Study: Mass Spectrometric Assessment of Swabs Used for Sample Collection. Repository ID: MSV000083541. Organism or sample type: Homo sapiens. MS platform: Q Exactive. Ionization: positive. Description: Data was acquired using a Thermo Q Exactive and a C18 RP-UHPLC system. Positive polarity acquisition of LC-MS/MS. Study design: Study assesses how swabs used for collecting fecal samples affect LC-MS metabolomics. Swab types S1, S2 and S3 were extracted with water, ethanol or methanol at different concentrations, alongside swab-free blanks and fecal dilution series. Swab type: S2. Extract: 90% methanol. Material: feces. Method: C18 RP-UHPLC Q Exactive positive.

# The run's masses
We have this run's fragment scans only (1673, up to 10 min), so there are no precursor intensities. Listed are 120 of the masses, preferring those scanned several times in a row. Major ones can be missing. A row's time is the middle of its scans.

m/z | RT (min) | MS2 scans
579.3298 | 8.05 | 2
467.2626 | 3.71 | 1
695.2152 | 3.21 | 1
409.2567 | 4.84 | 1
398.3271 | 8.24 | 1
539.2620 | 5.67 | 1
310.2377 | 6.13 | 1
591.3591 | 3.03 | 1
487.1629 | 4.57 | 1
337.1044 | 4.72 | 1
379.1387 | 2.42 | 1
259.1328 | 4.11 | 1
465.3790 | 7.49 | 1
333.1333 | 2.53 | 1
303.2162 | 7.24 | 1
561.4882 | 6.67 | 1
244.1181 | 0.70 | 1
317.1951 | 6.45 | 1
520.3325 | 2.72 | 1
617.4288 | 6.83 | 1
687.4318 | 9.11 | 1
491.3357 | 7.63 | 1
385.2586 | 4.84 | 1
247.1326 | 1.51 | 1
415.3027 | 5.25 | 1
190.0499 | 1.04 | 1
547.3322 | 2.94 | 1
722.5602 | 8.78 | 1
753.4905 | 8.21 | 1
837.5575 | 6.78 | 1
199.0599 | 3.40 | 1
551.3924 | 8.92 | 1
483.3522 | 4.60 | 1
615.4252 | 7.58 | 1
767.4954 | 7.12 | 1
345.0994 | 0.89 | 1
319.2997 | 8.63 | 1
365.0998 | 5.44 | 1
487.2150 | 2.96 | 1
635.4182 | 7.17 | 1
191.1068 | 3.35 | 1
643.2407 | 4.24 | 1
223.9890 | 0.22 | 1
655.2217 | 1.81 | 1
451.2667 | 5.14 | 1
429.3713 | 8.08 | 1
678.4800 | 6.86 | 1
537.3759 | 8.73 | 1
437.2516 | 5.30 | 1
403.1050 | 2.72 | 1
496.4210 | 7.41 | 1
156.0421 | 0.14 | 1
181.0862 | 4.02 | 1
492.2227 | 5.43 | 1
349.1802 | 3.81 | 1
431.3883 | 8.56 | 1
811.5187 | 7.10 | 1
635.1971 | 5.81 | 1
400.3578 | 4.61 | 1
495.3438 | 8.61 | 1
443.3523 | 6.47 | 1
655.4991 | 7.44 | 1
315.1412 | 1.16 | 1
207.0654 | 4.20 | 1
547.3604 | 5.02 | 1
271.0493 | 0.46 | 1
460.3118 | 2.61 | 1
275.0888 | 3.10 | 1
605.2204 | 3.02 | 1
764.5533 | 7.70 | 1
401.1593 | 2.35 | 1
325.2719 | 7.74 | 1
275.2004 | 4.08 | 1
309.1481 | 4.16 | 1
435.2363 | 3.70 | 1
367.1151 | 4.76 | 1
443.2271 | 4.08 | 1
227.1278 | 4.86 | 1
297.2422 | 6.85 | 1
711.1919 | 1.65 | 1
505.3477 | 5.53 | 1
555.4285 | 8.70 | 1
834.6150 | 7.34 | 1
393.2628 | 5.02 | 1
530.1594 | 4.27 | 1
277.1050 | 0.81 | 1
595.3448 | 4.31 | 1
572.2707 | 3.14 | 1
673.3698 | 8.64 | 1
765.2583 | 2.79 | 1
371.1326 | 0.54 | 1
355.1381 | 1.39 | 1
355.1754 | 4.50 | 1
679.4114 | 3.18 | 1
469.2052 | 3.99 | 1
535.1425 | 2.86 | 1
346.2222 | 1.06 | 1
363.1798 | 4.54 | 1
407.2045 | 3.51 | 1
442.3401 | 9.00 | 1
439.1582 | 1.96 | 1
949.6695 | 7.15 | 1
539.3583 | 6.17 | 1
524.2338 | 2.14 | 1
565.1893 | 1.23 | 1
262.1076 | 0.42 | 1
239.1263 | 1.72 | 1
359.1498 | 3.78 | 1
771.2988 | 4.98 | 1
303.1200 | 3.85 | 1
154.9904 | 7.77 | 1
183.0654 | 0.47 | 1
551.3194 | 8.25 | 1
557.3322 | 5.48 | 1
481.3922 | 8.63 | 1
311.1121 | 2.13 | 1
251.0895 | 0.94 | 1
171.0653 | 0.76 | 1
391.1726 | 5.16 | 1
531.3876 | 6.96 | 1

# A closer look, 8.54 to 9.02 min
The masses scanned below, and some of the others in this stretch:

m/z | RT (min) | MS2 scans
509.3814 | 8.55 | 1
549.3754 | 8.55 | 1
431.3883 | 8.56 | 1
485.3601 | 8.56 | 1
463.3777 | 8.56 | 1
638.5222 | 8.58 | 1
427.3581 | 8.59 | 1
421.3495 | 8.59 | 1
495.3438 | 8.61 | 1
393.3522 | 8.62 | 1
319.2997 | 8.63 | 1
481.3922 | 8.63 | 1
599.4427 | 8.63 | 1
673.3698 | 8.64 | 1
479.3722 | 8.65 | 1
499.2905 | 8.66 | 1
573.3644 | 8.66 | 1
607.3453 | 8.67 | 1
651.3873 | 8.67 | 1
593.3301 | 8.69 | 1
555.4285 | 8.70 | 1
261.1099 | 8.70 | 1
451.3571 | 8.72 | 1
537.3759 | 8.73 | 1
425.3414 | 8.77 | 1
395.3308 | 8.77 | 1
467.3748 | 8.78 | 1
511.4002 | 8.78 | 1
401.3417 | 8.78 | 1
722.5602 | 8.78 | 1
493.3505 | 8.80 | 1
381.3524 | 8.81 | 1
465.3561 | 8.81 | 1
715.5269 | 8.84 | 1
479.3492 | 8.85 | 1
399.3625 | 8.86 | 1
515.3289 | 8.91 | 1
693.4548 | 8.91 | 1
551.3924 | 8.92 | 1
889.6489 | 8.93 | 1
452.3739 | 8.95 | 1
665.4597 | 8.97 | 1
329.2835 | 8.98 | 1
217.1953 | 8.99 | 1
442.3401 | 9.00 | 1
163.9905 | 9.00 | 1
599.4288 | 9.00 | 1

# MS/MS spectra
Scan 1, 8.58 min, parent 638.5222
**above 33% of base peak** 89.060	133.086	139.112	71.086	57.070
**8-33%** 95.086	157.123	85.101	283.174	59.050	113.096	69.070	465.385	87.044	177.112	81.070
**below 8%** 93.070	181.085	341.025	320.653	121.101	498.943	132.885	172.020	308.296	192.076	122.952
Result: Low-mass fragments fit 157.123 C9H17O2+, 139.112 C9H15O+, 133.086 C6H13O3+, 121.101 C9H13+, 113.096 C7H13O+, 95.086 C7H11+, 93.070 C7H9+, 89.060 C4H9O2+, 87.044 C4H7O2+, 85.101 C6H13+, 81.070 C6H9+, 71.086 C5H11+, 69.070 C5H9+, 59.050 C3H7O+, 57.070 C4H9+. Possible markers: 133.086 (polyethylene glycol unit), 89.060 (polyethylene glycol unit). Ranked ion formulas (unconfirmed): C34H72NO9+ 0.17. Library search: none.

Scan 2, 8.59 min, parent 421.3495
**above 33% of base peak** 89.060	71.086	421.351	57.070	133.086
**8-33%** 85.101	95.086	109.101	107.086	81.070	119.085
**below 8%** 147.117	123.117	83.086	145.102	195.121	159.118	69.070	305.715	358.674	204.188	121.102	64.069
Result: Low-mass fragments fit 159.118 C12H15+, 147.117 C11H15+, 145.102 C11H13+, 133.086 C6H13O3+, 123.117 C9H15+, 119.085 C9H11+, 109.101 C8H13+, 107.086 C8H11+, 95.086 C7H11+, 89.060 C4H9O2+, 85.101 C6H13+, 83.086 C6H11+, 81.070 C6H9+, 71.086 C5H11+, 69.070 C5H9+, 57.070 C4H9+. Possible markers: 133.086 (polyethylene glycol unit), 89.060 (polyethylene glycol unit). No formula scored well. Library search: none.

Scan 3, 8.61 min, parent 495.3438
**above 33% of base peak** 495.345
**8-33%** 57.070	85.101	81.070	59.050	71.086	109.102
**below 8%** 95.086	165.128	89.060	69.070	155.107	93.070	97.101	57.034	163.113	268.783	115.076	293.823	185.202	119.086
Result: Best ion formula, uncertain: C27H47N2O6+. A better scan would help confirm this.
Annotated peaks: 57.034 C3H5O+; 57.070 C4H9+; 59.050 C3H7O+; 69.070 C5H9+; 71.086 C5H11+; 81.070 C6H9+; 85.101 C6H13+; 93.070 C7H9+; 95.086 C7H11+; 97.101 C7H13+; 109.102 C8H13+; 115.076 C6H11O2+; 119.086 C9H11+; 155.107 C9H15O2+; 165.128 C11H17O+; 185.202 C11H25N2+; 495.345 precursor

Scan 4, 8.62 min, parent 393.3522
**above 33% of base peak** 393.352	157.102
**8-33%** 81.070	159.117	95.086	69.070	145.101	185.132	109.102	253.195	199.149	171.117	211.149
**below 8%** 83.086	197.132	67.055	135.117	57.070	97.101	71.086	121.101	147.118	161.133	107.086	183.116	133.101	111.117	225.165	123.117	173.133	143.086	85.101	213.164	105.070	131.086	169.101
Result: Ion C29H45+, likely [M+H-2H2O]+ of C29H48O2; structure open. A better scan would help confirm this.
Annotated peaks: 57.070 C4H9+; 67.055 C5H7+; 69.070 C5H9+; 71.086 C5H11+; 81.070 C6H9+; 83.086 C6H11+; 95.086 C7H11+; 97.101 C7H13+; 107.086 C8H11+; 109.102 C8H13+; 121.101 C9H13+; 133.101 C10H13+; 135.117 C10H15+; 145.101 C11H13+; 147.118 C11H15+; 157.102 C12H13+; 159.117 C12H15+; 161.133 C12H17+; 171.117 C13H15+; 183.116 C14H15+; 185.132 C14H17+; 197.132 C15H17+ (C14H28 lost); 199.149 C15H19+ (C14H26 lost); 211.149 C16H19+ (C13H26 lost); 253.195 C19H25+ (C10H20 lost); 393.352 precursor

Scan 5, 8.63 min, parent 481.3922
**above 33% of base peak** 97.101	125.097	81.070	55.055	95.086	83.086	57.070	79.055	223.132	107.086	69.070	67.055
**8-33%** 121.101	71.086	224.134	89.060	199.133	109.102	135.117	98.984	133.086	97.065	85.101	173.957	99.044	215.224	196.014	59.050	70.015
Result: Low-mass fragments fit 135.117 C10H15+, 133.086 C6H13O3+, 125.097 C8H13O+, 121.101 C9H13+, 109.102 C8H13+, 107.086 C8H11+, 99.044 C5H7O2+, 97.101 C7H13+, 97.065 C6H9O+, 95.086 C7H11+, 89.060 C4H9O2+, 85.101 C6H13+, 83.086 C6H11+, 81.070 C6H9+, 79.055 C6H7+, 71.086 C5H11+, 69.070 C5H9+, 67.055 C5H7+, 59.050 C3H7O+, 57.070 C4H9+, 55.055 C4H7+. Possible markers: 89.060 (polyethylene glycol unit). No formula scored well. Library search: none.

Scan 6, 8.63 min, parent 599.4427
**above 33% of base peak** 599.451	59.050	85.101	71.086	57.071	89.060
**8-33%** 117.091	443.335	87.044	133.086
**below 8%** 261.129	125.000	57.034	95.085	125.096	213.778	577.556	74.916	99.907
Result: Low-mass fragments fit 133.086 C6H13O3+, 125.096 C8H13O+, 117.091 C6H13O2+, 95.085 C7H11+, 89.060 C4H9O2+, 87.044 C4H7O2+, 85.101 C6H13+, 71.086 C5H11+, 59.050 C3H7O+, 57.071 C4H9+, 57.034 C3H5O+. Possible markers: 89.060 (polyethylene glycol unit). No formula scored well. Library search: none.

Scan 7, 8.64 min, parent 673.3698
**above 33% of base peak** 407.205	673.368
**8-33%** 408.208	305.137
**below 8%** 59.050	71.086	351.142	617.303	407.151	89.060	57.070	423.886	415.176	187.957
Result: Ranked ion formulas (unconfirmed): C39H54NaO8+ 0.13. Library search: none.

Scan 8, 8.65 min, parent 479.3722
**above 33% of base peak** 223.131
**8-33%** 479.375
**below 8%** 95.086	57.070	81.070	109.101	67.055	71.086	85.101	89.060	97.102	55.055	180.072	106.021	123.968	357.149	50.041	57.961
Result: Best ion formula, uncertain: C27H52NaO5+. A better scan would help confirm this.
Annotated peaks: 57.070 C4H9+; 81.070 C6H9+; 95.086 C7H11+; 223.131 C11H20NaO3+; 479.375 precursor

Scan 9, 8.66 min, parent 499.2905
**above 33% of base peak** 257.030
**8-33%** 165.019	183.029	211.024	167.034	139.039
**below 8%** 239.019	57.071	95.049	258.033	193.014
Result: Ranked ion formulas (unconfirmed): C26H43O9+ 0.89. If C26H43O9+: fragments: 257.030 C10H9O8+, 239.019 C10H7O7+, 211.024 C9H7O6+, 183.029 C8H7O5+, 167.034 C8H7O4+, 165.019 C8H5O4+, 139.039 C7H7O3+, 95.049 C6H7O+, 57.071 C4H9+. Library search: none.

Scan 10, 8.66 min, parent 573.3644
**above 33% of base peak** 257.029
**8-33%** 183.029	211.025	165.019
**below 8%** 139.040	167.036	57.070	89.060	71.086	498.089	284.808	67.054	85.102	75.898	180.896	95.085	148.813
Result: Low-mass fragments fit 139.040 C7H7O3+, 89.060 C4H9O2+, 57.070 C4H9+. No formula scored well. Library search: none.

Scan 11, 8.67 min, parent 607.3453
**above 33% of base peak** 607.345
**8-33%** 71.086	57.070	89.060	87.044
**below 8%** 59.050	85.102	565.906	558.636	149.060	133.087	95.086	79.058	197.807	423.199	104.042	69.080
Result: Low-mass fragments fit 95.086 C7H11+, 89.060 C4H9O2+, 87.044 C4H7O2+, 85.102 C6H13+, 71.086 C5H11+, 59.050 C3H7O+, 57.070 C4H9+. Possible markers: 89.060 (polyethylene glycol unit). Ranked ion formulas (unconfirmed): C31H52NaO10+ 0.48. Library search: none.

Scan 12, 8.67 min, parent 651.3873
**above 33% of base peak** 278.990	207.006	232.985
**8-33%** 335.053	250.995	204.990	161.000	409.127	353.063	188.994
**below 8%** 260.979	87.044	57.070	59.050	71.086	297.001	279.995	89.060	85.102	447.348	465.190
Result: Low-mass fragments fit 87.044 C4H7O2+, 57.070 C4H9+. Ranked ion formulas (unconfirmed): C32H60O11P+ 0.33; C37H56NaO8+ 0.11. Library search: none.

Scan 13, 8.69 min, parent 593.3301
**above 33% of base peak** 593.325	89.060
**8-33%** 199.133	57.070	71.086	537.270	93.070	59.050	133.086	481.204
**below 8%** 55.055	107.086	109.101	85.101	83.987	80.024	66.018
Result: Low-mass fragments fit 133.086 C6H13O3+, 109.101 C8H13+, 107.086 C8H11+, 93.070 C7H9+, 89.060 C4H9O2+, 85.101 C6H13+, 71.086 C5H11+, 59.050 C3H7O+, 57.070 C4H9+, 55.055 C4H7+. Possible markers: 133.086 (polyethylene glycol unit), 89.060 (polyethylene glycol unit). Ranked ion formulas (unconfirmed): C30H50NaO10+ 0.47; C32H49O10+ 0.13. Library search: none.

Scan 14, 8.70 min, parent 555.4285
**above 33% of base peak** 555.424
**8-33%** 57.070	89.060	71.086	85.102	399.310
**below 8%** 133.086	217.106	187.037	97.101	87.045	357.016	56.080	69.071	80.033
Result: Low-mass fragments fit 133.086 C6H13O3+, 97.101 C7H13+, 89.060 C4H9O2+, 87.045 C4H7O2+, 85.102 C6H13+, 71.086 C5H11+, 57.070 C4H9+. Possible markers: 133.086 (polyethylene glycol unit), 89.060 (polyethylene glycol unit). No formula scored well. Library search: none.

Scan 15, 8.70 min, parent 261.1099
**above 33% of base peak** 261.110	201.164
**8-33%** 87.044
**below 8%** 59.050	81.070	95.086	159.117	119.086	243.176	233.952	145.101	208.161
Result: Best ion formula, uncertain: C13H18NaO4+. A better scan would help confirm this.

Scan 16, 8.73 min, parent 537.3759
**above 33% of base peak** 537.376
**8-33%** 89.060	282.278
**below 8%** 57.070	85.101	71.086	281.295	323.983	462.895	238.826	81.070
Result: Best ion formula, uncertain: C29H54NaO7+.
Annotated peaks: 57.070 C4H9+; 71.086 C5H11+; 81.070 C6H9+; 85.101 C6H13+; 537.376 precursor

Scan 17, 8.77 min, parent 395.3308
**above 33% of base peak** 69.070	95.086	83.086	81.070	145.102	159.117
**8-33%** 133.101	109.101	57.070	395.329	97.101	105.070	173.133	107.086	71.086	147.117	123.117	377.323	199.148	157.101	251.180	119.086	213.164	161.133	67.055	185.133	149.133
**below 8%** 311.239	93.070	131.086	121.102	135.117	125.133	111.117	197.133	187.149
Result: The ion is C28H43O+. Class: Steroids and steroid derivatives.
Annotated peaks: 57.070 C4H9+; 67.055 C5H7+; 69.070 C5H9+; 71.086 C5H11+; 81.070 C6H9+; 83.086 C6H11+; 93.070 C7H9+; 95.086 C7H11+; 97.101 C7H13+; 105.070 C8H9+; 107.086 C8H11+; 109.101 C8H13+; 111.117 C8H15+; 119.086 C9H11+; 121.102 C9H13+; 123.117 C9H15+; 125.133 C9H17+; 131.086 C10H11+; 133.101 C10H13+; 135.117 C10H15+; 145.102 C11H13+; 147.117 C11H15+; 149.133 C11H17+; 157.101 C12H13+; 159.117 C12H15+; 161.133 C12H17+; 173.133 C13H17+; 185.133 C14H17+; 187.149 C14H19+; 197.133 C15H17+ (C13H26O lost); 199.148 C15H19+ (C13H24O lost); 213.164 C16H21+ (C12H22O lost); 251.180 C19H23+ (C9H20O lost); 311.239 C22H31O+ (C6H12 lost); 395.329 precursor
Ranked candidates: Cerevisterol, CC(C)C(C)C=CC(C)C1CCC2C3=CC(O)C4(O)CC(O)CCC4(C)C3CCC21C as [M+H-2H2O]+: 0.11; CC(C)=C(C)C=CC(C)C1CCC2C3=CC=C4CC(O)CCC4(C)C3CCC21C as [M+H]+: 0.10; CC(C)=C(C)C=CC(C)C1CCC2C3=CC=C4CCCC(O)C4(C)C3CCC21C as [M+H]+: 0.08; other: 0.71

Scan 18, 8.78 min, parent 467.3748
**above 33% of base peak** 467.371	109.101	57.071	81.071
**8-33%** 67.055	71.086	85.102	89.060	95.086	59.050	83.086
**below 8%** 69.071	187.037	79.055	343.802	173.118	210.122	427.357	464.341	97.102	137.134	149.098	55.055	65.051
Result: Best ion formula, uncertain: C28H51O5+.
Annotated peaks: 55.055 C4H7+; 57.071 C4H9+; 59.050 C3H7O+; 67.055 C5H7+; 69.071 C5H9+; 71.086 C5H11+; 79.055 C6H7+; 81.071 C6H9+; 83.086 C6H11+; 85.102 C6H13+; 95.086 C7H11+; 97.102 C7H13+; 109.101 C8H13+; 173.118 C9H17O3+; 467.371 precursor

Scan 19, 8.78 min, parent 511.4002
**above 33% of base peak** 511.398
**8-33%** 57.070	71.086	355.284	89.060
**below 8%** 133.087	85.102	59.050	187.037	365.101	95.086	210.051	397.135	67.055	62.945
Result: Best ion formula, uncertain: C30H55O6+. A better scan would help confirm this.
Annotated peaks: 57.070 C4H9+; 59.050 C3H7O+; 67.055 C5H7+; 71.086 C5H11+; 85.102 C6H13+; 95.086 C7H11+; 355.284 C21H39O4+ (C9H16O2 lost); 511.398 precursor

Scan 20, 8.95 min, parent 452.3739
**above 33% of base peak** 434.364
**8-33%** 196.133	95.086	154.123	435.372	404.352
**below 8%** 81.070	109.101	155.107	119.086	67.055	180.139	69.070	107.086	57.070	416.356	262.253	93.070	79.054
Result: The ion is C27H50NO4+.
Annotated peaks: 67.055 C5H7+; 81.070 C6H9+; 95.086 C7H11+; 109.101 C8H13+; 119.086 C9H11+; 154.123 C9H16NO+; 155.107 C9H15O2+; 196.133 C11H18NO2+; 404.352 C26H46NO2+ (CH4O2 lost); 434.364 C27H48NO3+ (H2O lost); 435.372 C27H49NO3+•

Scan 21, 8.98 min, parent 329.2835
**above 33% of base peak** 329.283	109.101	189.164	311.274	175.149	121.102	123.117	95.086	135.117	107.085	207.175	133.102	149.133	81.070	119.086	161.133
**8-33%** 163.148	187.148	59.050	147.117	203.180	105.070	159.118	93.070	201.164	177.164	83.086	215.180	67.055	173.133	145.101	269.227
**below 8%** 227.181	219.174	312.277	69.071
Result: The ion is C23H37O+.
Annotated peaks: 59.050 C3H7O+; 67.055 C5H7+; 69.071 C5H9+; 81.070 C6H9+; 83.086 C6H11+; 93.070 C7H9+; 95.086 C7H11+; 105.070 C8H9+; 107.085 C8H11+; 109.101 C8H13+; 119.086 C9H11+; 121.102 C9H13+; 123.117 C9H15+; 133.102 C10H13+ (C13H24O lost); 135.117 C10H15+ (C13H22O lost); 145.101 C11H13+ (C12H24O lost); 147.117 C11H15+ (C12H22O lost); 149.133 C11H17+ (C12H20O lost); 159.118 C12H15+ (C11H22O lost); 161.133 C12H17+ (C11H20O lost); 163.148 C12H19+ (C11H18O lost); 173.133 C13H17+ (C10H20O lost); 175.149 C13H19+ (C10H18O lost); 177.164 C13H21+ (C10H16O lost); 187.148 C14H19+ (C9H18O lost); 189.164 C14H21+ (C9H16O lost); 201.164 C15H21+ (C8H16O lost); 203.180 C15H23+ (C8H14O lost); 207.175 C14H23O+ (C9H14 lost); 215.180 C16H23+ (C7H14O lost); 219.174 C15H23O+ (C8H14 lost); 227.181 C17H23+ (C6H14O lost); 269.227 C20H29+ (C3H8O lost); 311.274 C23H35+ (H2O lost); 329.283 precursor

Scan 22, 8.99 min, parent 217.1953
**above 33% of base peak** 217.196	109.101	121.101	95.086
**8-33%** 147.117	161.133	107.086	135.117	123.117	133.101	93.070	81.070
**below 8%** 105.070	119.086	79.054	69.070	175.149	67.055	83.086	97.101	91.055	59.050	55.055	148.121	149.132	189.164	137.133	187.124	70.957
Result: The ion is C16H25+.
Annotated peaks: 67.055 C5H7+ (C11H18 lost); 69.070 C5H9+ (C11H16 lost); 79.054 C6H7+ (C10H18 lost); 81.070 C6H9+ (C10H16 lost); 83.086 C6H11+ (C10H14 lost); 91.055 C7H7+ (C9H18 lost); 93.070 C7H9+ (C9H16 lost); 95.086 C7H11+ (C9H14 lost); 97.101 C7H13+ (C9H12 lost); 105.070 C8H9+ (C8H16 lost); 107.086 C8H11+ (C8H14 lost); 109.101 C8H13+ (C8H12 lost); 119.086 C9H11+ (C7H14 lost); 121.101 C9H13+ (C7H12 lost); 123.117 C9H15+ (C7H10 lost); 133.101 C10H13+ (C6H12 lost); 135.117 C10H15+ (C6H10 lost); 147.117 C11H15+ (C5H10 lost); 161.133 C12H17+ (C4H8 lost); 175.149 C13H19+ (C3H6 lost); 217.196 precursor

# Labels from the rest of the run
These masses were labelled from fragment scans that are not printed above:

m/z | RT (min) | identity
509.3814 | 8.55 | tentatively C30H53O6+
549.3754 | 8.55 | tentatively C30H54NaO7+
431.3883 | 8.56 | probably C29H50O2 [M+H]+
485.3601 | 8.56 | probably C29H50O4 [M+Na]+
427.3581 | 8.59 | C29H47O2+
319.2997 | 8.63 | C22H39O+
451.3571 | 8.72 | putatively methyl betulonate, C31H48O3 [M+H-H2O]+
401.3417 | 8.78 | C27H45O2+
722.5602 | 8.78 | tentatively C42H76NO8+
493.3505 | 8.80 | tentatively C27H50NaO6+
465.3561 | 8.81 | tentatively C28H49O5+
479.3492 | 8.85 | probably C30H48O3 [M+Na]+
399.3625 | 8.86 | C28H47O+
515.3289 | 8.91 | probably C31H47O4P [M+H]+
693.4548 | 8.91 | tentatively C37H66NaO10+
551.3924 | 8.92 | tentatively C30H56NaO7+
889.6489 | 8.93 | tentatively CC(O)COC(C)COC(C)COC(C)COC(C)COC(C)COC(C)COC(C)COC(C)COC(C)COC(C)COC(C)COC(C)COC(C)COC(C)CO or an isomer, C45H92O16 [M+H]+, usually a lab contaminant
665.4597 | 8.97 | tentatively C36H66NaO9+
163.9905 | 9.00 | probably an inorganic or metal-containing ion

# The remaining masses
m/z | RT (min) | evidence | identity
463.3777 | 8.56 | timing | probably [M+H]+ of the molecule that gives 485.3601 (C29H50O4)
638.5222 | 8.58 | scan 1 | unknown
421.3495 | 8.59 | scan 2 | unknown
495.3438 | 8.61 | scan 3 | tentatively C27H47N2O6+
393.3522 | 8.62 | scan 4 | probably C29H48O2 [M+H-2H2O]+
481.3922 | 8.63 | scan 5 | unknown
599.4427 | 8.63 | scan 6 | unknown
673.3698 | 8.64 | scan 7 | unknown
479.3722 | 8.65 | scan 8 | tentatively C27H52NaO5+
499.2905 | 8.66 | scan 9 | unknown
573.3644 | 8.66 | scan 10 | unknown
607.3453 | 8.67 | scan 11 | unknown
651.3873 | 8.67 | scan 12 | unknown
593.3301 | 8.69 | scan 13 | unknown
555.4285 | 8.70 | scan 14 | unknown
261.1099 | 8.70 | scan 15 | tentatively C13H18NaO4+
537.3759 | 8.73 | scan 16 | tentatively C29H54NaO7+
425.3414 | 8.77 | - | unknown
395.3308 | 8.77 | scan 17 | C28H43O+
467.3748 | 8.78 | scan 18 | tentatively C28H51O5+
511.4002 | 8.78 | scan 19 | tentatively C30H55O6+
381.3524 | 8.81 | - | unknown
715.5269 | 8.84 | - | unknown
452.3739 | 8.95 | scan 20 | C27H50NO4+
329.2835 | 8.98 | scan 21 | C23H37O+
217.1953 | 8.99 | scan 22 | C16H25+
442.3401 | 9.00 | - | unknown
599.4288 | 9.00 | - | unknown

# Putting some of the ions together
- At 8.56 min, 2 masses probably come from one molecule, C29H50O4: 485.3601 [M+Na]+ and 463.3777 [M+H]+.